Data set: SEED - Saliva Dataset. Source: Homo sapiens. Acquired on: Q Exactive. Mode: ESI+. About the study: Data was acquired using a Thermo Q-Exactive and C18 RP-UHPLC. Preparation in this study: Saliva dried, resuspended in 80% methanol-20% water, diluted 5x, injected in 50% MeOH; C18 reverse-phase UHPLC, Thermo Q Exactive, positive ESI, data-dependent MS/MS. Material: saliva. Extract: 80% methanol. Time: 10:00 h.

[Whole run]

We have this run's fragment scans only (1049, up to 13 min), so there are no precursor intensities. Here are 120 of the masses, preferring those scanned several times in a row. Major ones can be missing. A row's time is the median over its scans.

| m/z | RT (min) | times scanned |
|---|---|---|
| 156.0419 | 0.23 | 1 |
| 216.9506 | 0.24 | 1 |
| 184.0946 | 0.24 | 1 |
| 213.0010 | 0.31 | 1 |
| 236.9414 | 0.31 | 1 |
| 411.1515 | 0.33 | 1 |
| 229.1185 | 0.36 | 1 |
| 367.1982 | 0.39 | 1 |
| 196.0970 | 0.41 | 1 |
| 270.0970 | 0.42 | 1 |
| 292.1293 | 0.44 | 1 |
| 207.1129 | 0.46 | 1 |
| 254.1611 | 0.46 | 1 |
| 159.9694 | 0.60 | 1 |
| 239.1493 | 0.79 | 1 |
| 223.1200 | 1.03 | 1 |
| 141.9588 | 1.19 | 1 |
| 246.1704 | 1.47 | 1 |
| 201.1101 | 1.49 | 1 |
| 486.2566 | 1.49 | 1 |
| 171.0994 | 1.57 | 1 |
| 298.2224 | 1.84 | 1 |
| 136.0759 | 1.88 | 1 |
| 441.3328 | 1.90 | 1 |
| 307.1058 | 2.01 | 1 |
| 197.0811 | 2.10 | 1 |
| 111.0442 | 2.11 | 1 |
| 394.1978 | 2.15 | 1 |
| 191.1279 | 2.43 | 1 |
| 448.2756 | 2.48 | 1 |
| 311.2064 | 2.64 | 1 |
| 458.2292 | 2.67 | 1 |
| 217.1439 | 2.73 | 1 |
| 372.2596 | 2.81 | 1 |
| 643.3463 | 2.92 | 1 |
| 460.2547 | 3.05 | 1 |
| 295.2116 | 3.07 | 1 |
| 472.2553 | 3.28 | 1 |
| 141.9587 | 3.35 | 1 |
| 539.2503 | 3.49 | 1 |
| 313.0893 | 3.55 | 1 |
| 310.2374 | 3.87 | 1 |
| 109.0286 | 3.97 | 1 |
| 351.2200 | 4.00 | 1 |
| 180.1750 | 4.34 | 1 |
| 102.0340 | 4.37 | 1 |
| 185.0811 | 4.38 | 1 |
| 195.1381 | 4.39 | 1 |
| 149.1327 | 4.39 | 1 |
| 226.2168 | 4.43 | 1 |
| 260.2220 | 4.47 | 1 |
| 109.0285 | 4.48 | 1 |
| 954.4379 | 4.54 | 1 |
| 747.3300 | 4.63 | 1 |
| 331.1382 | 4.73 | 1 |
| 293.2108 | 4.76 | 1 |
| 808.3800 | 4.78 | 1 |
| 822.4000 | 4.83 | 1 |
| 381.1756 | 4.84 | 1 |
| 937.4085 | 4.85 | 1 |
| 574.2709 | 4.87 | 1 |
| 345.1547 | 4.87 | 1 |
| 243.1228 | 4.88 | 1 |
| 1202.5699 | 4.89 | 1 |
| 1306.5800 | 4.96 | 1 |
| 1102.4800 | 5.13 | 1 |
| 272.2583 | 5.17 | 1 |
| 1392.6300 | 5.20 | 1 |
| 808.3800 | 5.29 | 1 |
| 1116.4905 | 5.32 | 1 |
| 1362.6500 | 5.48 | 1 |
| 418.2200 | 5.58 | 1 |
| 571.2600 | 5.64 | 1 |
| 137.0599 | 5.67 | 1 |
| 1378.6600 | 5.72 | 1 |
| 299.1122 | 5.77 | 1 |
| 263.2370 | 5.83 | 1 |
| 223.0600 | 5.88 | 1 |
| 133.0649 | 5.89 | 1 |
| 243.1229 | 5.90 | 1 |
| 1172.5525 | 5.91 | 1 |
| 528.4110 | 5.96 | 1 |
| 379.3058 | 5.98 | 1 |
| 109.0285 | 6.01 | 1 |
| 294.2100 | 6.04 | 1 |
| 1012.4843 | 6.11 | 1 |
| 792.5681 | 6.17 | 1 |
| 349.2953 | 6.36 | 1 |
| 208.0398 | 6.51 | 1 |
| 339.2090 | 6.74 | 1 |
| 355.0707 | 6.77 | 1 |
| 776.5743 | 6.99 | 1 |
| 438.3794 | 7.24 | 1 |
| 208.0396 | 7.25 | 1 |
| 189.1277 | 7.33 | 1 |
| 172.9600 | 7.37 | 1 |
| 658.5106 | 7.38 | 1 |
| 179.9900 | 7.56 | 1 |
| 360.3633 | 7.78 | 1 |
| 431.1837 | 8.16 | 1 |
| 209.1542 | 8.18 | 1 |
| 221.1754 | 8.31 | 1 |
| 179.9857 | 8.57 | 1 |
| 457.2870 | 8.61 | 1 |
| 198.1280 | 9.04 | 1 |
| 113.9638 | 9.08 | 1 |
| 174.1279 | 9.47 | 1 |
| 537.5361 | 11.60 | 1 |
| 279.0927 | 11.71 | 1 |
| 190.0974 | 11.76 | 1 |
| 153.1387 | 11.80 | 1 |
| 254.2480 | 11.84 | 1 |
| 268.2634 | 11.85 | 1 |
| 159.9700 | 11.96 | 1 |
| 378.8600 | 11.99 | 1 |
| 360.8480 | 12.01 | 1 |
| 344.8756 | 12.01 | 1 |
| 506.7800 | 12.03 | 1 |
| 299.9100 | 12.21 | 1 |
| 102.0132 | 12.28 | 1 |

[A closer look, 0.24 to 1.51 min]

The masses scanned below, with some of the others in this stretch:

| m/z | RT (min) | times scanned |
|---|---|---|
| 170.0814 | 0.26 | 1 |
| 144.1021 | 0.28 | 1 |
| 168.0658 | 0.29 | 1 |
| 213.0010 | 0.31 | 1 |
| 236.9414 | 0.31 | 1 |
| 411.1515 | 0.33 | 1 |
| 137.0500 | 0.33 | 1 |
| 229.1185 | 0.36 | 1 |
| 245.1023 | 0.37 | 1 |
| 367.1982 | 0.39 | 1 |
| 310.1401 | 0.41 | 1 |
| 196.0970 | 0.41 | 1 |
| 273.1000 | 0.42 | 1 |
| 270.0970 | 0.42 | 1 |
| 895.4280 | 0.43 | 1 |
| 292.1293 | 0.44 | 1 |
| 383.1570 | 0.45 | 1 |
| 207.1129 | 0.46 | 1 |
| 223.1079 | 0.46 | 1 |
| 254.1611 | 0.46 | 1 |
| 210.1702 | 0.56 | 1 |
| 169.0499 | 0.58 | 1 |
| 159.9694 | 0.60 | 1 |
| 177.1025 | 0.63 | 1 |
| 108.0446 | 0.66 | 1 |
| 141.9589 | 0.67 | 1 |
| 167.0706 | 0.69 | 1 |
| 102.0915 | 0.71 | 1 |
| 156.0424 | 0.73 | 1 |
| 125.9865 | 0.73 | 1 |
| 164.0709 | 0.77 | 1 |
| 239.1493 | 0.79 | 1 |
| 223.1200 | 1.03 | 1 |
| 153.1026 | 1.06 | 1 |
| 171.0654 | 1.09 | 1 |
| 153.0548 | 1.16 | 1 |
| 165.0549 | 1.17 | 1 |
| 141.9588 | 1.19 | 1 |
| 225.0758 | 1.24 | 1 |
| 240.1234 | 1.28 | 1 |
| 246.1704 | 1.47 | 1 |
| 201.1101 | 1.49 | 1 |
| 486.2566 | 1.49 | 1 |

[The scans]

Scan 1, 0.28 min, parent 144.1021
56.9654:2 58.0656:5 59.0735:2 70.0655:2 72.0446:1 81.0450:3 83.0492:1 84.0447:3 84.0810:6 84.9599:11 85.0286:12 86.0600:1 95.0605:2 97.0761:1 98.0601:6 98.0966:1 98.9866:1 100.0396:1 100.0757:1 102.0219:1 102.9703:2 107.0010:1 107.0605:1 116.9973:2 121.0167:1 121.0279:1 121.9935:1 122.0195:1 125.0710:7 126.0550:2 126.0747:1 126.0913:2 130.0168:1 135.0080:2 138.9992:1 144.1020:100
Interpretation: The ion is C7H14NO2+. (p = 0.97).
Peaks: 58.0656: C3H8N+ (C4H6O2 lost); 70.0655: C4H8N+ (C3H6O2 lost); 72.0446: C3H6NO+ (C4H8O lost); 83.0492: C5H7O+ (C2H7NO lost); 84.0447: C4H6NO+ (C3H8O lost); 84.0810: C5H10N+ (C2H4O2 lost); 85.0286: C4H5O2+ (C3H9N lost); 86.0600: C4H8NO+ (C3H6O lost); 98.0601: C5H8NO+ (C2H6O lost); 98.0966: C6H12N+ (CH2O2 lost); 100.0396: C4H6NO2+ (C3H8 lost); 100.0757: C5H10NO+ (C2H4O lost); 126.0913: C7H12NO+ (H2O lost); 144.1020: precursor

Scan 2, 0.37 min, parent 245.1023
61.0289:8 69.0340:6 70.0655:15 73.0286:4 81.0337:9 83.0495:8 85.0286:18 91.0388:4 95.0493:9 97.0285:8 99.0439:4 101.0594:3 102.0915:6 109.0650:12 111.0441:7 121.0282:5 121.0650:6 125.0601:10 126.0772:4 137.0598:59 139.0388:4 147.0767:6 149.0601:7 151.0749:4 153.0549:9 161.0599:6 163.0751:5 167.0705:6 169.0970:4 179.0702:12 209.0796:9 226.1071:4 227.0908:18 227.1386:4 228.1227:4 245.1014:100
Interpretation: Best formula C11H16O6 as [M+H]+; not identified further.
Peaks: 61.0289: C2H5O2+; 69.0340: C4H5O+; 73.0286: C3H5O2+; 81.0337: C5H5O+; 83.0495: C5H7O+; 85.0286: C4H5O2+; 91.0388: C3H7O3+; 95.0493: C6H7O+; 97.0285: C5H5O2+; 99.0439: C5H7O2+; 101.0594: C5H9O2+; 109.0650: C7H9O+; 111.0441: C6H7O2+; 121.0282: C7H5O2+; 121.0650: C8H9O+; 125.0601: C7H9O2+; 137.0598: C8H9O2+; 139.0388: C7H7O3+; 149.0601: C9H9O2+; 151.0749: C9H11O2+ (C2H6O4 lost); 153.0549: C8H9O3+ (C3H8O3 lost); 161.0599: C10H9O2+; 163.0751: C10H11O2+; 167.0705: C9H11O3+ (C2H6O3 lost); 179.0702: C10H11O3+; 245.1014: precursor

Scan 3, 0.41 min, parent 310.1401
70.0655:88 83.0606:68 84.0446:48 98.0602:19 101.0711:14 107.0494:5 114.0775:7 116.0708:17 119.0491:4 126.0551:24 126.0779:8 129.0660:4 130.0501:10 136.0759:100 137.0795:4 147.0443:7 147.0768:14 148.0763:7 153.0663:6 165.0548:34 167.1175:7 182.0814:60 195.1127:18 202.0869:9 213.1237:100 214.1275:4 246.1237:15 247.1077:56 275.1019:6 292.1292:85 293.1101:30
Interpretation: [M+H]+ of C14H19N3O5; a weak lead is Gln-Tyr, NC(=O)CCC(N)C(=O)NC(Cc1ccc(O)cc1)C(=O)O or something close to it. (p = 0.52). Class: Carboxylic acids and derivatives.
Peaks: 70.0655: C4H8N+; 83.0606: C4H7N2+; 84.0446: C4H6NO+; 98.0602: C5H8NO+; 101.0711: C4H9N2O+; 107.0494: C7H7O+; 116.0708: C5H10NO2+; 119.0491: C8H7O+; 126.0551: C6H8NO2+; 129.0660: C5H9N2O2+; 130.0501: C5H8NO3+; 136.0759: C8H10NO+; 147.0443: C9H7O2+; 147.0768: C5H11N2O3+; 148.0763: C9H10NO+; 153.0663: C7H9N2O2+; 165.0548: C9H9O3+; 167.1175: C9H15N2O+; 182.0814: C9H12NO3+; 195.1127: C10H15N2O2+; 202.0869: C12H12NO2+; 213.1237: C10H17N2O3+ (C4H3NO2 lost); 246.1237: C13H16N3O2+ (CH2O2 + H2O lost); 247.1077: C13H15N2O3+ (CH5NO2 lost); 292.1292: C14H18N3O4+ (H2O lost)

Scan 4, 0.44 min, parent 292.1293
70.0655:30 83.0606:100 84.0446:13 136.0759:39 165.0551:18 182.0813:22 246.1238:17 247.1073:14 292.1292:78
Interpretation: Elutes with scan 3, and together they fit one molecule, C14H19N3O5, as [M+H]+ there and [M+H-H2O]+ here. So this ion is probably C14H18N3O4+.
Peaks: 70.0655: C4H8N+; 83.0606: C4H7N2+; 84.0446: C4H6NO+; 136.0759: C8H10NO+; 165.0551: C9H9O3+; 182.0813: C9H12NO3+; 246.1238: C13H16N3O2+ (CH2O2 lost); 247.1073: C13H15N2O3+ (CH3NO lost); 292.1292: precursor

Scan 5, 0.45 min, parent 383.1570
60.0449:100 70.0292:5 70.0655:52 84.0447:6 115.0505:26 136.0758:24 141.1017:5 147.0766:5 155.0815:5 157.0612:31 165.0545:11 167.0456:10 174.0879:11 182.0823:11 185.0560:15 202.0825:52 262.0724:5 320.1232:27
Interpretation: [M+H]+ of C16H22N4O7; a weak lead is Ser-Asn-Tyr, NC(=O)CC(NC(=O)C(N)CO)C(=O)NC(Cc1ccc(O)cc1)C(=O)O or something close to it. (p = 0.63).
Peaks: 60.0449: C2H6NO+; 70.0292: C3H4NO+; 70.0655: C4H8N+; 84.0447: C4H6NO+; 115.0505: C4H7N2O2+; 136.0758: C8H10NO+; 141.1017: C7H13N2O+; 147.0766: C5H11N2O3+; 155.0815: C7H11N2O2+; 157.0612: C6H9N2O3+; 165.0545: C9H9O3+; 167.0456: C7H7N2O3+; 174.0879: C6H12N3O3+; 182.0823: C9H12NO3+; 185.0560: C7H9N2O4+; 202.0825: C7H12N3O4+; 262.0724: C13H12NO5+

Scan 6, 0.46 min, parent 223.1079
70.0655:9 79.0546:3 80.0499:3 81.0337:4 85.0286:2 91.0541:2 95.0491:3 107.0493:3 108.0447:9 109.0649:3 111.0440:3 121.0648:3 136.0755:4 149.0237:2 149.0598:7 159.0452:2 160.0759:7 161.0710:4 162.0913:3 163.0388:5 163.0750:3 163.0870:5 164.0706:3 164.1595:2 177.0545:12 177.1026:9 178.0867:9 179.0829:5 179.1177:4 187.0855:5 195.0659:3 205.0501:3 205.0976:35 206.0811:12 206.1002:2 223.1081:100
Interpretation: The ion is C11H15N2O3+. May be an in-source fragment. (p = 0.97).
Peaks: 70.0655: C4H8N+; 79.0546: C6H7+; 80.0499: C5H6N+; 81.0337: C5H5O+; 85.0286: C4H5O2+; 91.0541: C7H7+; 95.0491: C6H7O+; 107.0493: C7H7O+; 108.0447: C6H6NO+; 109.0649: C7H9O+; 111.0440: C6H7O2+; 121.0648: C8H9O+; 136.0755: C8H10NO+ (C3H5NO2 lost); 149.0237: C8H5O3+ (C3H10N2 lost); 149.0598: C9H9O2+ (C2H6N2O lost); 159.0452: C10H7O2+; 160.0759: C10H10NO+ (CH5NO2 lost); 161.0710: C9H9N2O+ (C2H6O2 lost); 162.0913: C10H12NO+ (CH3NO2 lost); 163.0388: C9H7O3+ (C2H8N2 lost); 163.0750: C10H11O2+ (CH4N2O lost); 163.0870: C9H11N2O+ (C2H4O2 lost); 164.0706: C9H10NO2+ (C2H5NO lost); 177.0545: C10H9O3+ (CH6N2 lost); 177.1026: C10H13N2O+ (CH2O2 lost); 178.0867: C10H12NO2+ (CH3NO lost); 179.1177: C10H15N2O+ (CO2 lost); 205.0976: C11H13N2O2+ (H2O lost); 206.0811: C11H12NO3+ (NH3 lost); 223.1081: precursor

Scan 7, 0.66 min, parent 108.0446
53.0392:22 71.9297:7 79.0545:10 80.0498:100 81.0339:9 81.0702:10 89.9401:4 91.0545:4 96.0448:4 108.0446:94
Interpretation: The ion is C6H6NO+. (p = 1.00).
Peaks: 53.0392: C4H5+ (C2HNO lost); 80.0498: C5H6N+ (CO lost); 81.0339: C5H5O+ (HCN lost); 108.0446: precursor

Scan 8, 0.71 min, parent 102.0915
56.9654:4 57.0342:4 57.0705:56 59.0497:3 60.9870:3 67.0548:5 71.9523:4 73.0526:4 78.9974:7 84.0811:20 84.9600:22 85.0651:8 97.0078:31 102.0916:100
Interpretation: The ion is C5H12NO+. (p = 1.00).
Peaks: 57.0342: C3H5O+ (C2H7N lost); 57.0705: C4H9+ (CH3NO lost); 59.0497: C3H7O+ (C2H5N lost); 67.0548: C5H7+ (H2O + NH3 lost); 84.0811: C5H10N+ (H2O lost); 85.0651: C5H9O+ (NH3 lost); 102.0916: precursor

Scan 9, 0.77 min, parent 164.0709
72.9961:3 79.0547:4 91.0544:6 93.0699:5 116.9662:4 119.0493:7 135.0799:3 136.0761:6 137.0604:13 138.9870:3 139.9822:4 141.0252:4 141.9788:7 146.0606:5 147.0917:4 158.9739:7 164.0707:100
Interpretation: The ion is C9H10NO2+. (p = 0.96).
Ranked candidates for C9H9NO2 [M+H]+: 4-methyl-3a,7a-dihydroisoindole-1,3-dione, CC1=CC=CC2C(=O)NC(=O)C12 0.16; 3-azatricyclo[5.2.1.01,5]dec-8-ene-2,4-dione, O=C1NC(=O)C23C=CC(CC12)C3 0.08; 4-methylidene-5,7a-dihydro-3aH-isoindole-1,3-dione, C=C1CC=CC2C(=O)NC(=O)C12 0.06; O=CNC=Cc1ccc(O)cc1 0.05; something else 0.65
Peaks: 79.0547: C6H7+ (C3H3NO2 lost); 91.0544: C7H7+ (C2H3NO2 lost); 93.0699: C7H9+ (C2HNO2 lost); 119.0493: C8H7O+ (CH3NO lost); 136.0761: C8H10NO+ (CO lost); 137.0604: C8H9O2+ (HCN lost); 146.0606: C9H8NO+ (H2O lost); 164.0707: precursor

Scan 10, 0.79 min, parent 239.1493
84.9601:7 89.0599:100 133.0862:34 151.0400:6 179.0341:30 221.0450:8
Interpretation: The ion is C10H23O6+. (p = 0.98). Class: Organooxygen compounds. May be an in-source fragment.
Peaks: 89.0599: C4H9O2+; 133.0862: C6H13O3+

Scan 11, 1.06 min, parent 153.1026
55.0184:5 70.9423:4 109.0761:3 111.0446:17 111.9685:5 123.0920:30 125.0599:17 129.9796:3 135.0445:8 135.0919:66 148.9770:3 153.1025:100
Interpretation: Likely formula C8H12N2O ([M+H]+, ion C8H13N2O+). This scan alone may not settle the call. (p = 0.88).
Ranked candidates for C8H12N2O [M+H]+: (3,5,6-trimethylpyrazin-2-yl)methanol, Cc1nc(C)c(CO)nc1C 0.37; (2,4,6-trimethylpyrimidin-5-yl)methanol, Cc1nc(C)c(CO)c(C)n1 0.08; something else 0.55
Peaks: 55.0184: C3H3O+ (C5H10N2 lost); 109.0761: C6H9N2+ (C2H4O lost); 123.0920: C7H11N2+ (CH2O lost); 135.0919: C8H11N2+ (H2O lost); 153.1025: precursor

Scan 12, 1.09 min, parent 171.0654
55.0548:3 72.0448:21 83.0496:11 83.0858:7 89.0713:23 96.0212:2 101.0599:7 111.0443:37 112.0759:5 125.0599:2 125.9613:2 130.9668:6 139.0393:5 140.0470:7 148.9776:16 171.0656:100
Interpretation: Likely formula C8H10O4 ([M+H]+, ion C8H11O4+). (p = 0.91).
Ranked candidates for C8H10O4 [M+H]+: COc1cc(O)cc(OC)c1O 0.06; 2,5-dimethoxybenzene-1,3-diol, COc1cc(O)c(OC)c(O)c1 0.04; 3,5-dimethoxybenzene-1,2-diol, COc1cc(O)c(O)c(OC)c1 0.04; something else 0.86
Peaks: 55.0548: C4H7+; 83.0496: C5H7O+ (C3H4O3 lost); 83.0858: C6H11+ (C2O4 lost); 101.0599: C5H9O2+ (C3H2O2 lost); 111.0443: C6H7O2+ (C2H4O2 lost); 125.0599: C7H9O2+ (CH2O2 lost); 139.0393: C7H7O3+ (CH4O lost); 140.0470: C7H8O3+•; 171.0656: precursor

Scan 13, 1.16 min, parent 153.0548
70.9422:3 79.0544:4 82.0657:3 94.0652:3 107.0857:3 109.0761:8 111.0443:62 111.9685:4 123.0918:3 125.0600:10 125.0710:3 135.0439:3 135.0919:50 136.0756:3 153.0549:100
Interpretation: The ion is C8H9O3+. (p = 0.99).
Peaks: 79.0544: C6H7+ (C2H2O3 lost); 111.0443: C6H7O2+ (C2H2O lost); 125.0600: C7H9O2+ (CO lost); 135.0439: C8H7O2+ (H2O lost); 153.0549: precursor

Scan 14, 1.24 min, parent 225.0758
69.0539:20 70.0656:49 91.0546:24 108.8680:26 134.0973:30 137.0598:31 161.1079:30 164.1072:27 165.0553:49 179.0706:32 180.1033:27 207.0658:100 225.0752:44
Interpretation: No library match. No confident formula. Mass differences fit H2O to 207.0658, CH2O2 to 179.0706, C2H4O2 to 165.0553. Small ions: 91.0546 C7H7+, 70.0656 C4H8N+. Commonly read as 91.0546 (benzyl or tropylium), 70.0656 (proline immonium), though other structures fit.

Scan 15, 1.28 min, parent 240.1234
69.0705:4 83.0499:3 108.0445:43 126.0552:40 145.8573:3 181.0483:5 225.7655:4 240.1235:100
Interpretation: The ion is C12H18NO4+. (p = 1.00).
Peaks: 69.0705: C5H9+; 83.0499: C5H7O+; 108.0445: C6H6NO+; 126.0552: C6H8NO2+; 240.1235: precursor

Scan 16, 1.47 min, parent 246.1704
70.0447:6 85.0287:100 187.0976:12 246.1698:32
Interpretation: The ion is C12H24NO4+. (p = 0.97).
Peaks: 85.0287: C4H5O2+; 187.0976: C9H15O4+ (C3H9N lost); 246.1698: precursor

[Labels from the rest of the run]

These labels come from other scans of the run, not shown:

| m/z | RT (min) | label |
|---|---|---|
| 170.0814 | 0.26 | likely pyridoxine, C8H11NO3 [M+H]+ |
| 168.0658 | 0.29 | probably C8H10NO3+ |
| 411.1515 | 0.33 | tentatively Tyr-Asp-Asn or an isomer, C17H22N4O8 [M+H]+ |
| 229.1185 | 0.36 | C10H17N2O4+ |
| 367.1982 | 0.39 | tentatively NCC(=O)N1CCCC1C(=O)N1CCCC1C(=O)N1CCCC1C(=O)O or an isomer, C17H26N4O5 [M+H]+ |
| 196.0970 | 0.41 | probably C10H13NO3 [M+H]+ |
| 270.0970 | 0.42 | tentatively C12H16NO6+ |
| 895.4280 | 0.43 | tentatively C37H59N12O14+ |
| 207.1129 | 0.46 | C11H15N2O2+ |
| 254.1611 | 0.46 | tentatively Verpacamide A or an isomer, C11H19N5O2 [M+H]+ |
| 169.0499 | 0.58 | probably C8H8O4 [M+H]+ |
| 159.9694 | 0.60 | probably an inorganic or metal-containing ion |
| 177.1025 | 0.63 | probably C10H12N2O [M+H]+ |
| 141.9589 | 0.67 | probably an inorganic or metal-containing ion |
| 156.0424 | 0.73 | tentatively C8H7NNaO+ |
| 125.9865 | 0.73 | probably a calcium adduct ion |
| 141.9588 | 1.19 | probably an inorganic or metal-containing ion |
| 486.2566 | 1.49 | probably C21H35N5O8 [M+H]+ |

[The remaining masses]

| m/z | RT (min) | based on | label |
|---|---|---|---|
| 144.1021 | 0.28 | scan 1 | C7H14NO2+ |
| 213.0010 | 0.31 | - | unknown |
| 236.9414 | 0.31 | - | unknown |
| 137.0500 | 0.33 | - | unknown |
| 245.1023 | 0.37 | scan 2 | probably C11H16O6 [M+H]+ |
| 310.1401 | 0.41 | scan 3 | tentatively Gln-Tyr or an isomer, C14H19N3O5 [M+H]+ |
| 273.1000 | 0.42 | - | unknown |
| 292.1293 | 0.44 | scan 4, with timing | probably [M+H-H2O]+ of the molecule that gives 310.1401 (tentatively Gln-Tyr or an isomer) |
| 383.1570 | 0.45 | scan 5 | tentatively Ser-Asn-Tyr or an isomer, C16H22N4O7 [M+H]+ |
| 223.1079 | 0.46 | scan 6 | C11H15N2O3+ |
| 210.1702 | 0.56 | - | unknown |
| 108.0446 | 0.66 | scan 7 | C6H6NO+ |
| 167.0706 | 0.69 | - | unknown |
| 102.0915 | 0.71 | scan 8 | C5H12NO+ |
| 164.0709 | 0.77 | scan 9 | C9H10NO2+ |
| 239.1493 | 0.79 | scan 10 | C10H23O6+ |
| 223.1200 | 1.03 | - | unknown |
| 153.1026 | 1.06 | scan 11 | probably C8H12N2O [M+H]+ |
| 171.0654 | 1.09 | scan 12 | probably C8H10O4 [M+H]+ |
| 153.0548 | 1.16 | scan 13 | C8H9O3+ |
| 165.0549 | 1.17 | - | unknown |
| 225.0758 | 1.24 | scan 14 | unknown |
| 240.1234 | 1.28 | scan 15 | C12H18NO4+ |
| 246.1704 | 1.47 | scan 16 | C12H24NO4+ |
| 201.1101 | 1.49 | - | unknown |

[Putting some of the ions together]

- At 0.41 min, 2 masses probably come from one molecule, tentatively Gln-Tyr or an isomer (C14H19N3O5): 310.1401 [M+H]+ and 292.1293 [M+H-H2O]+.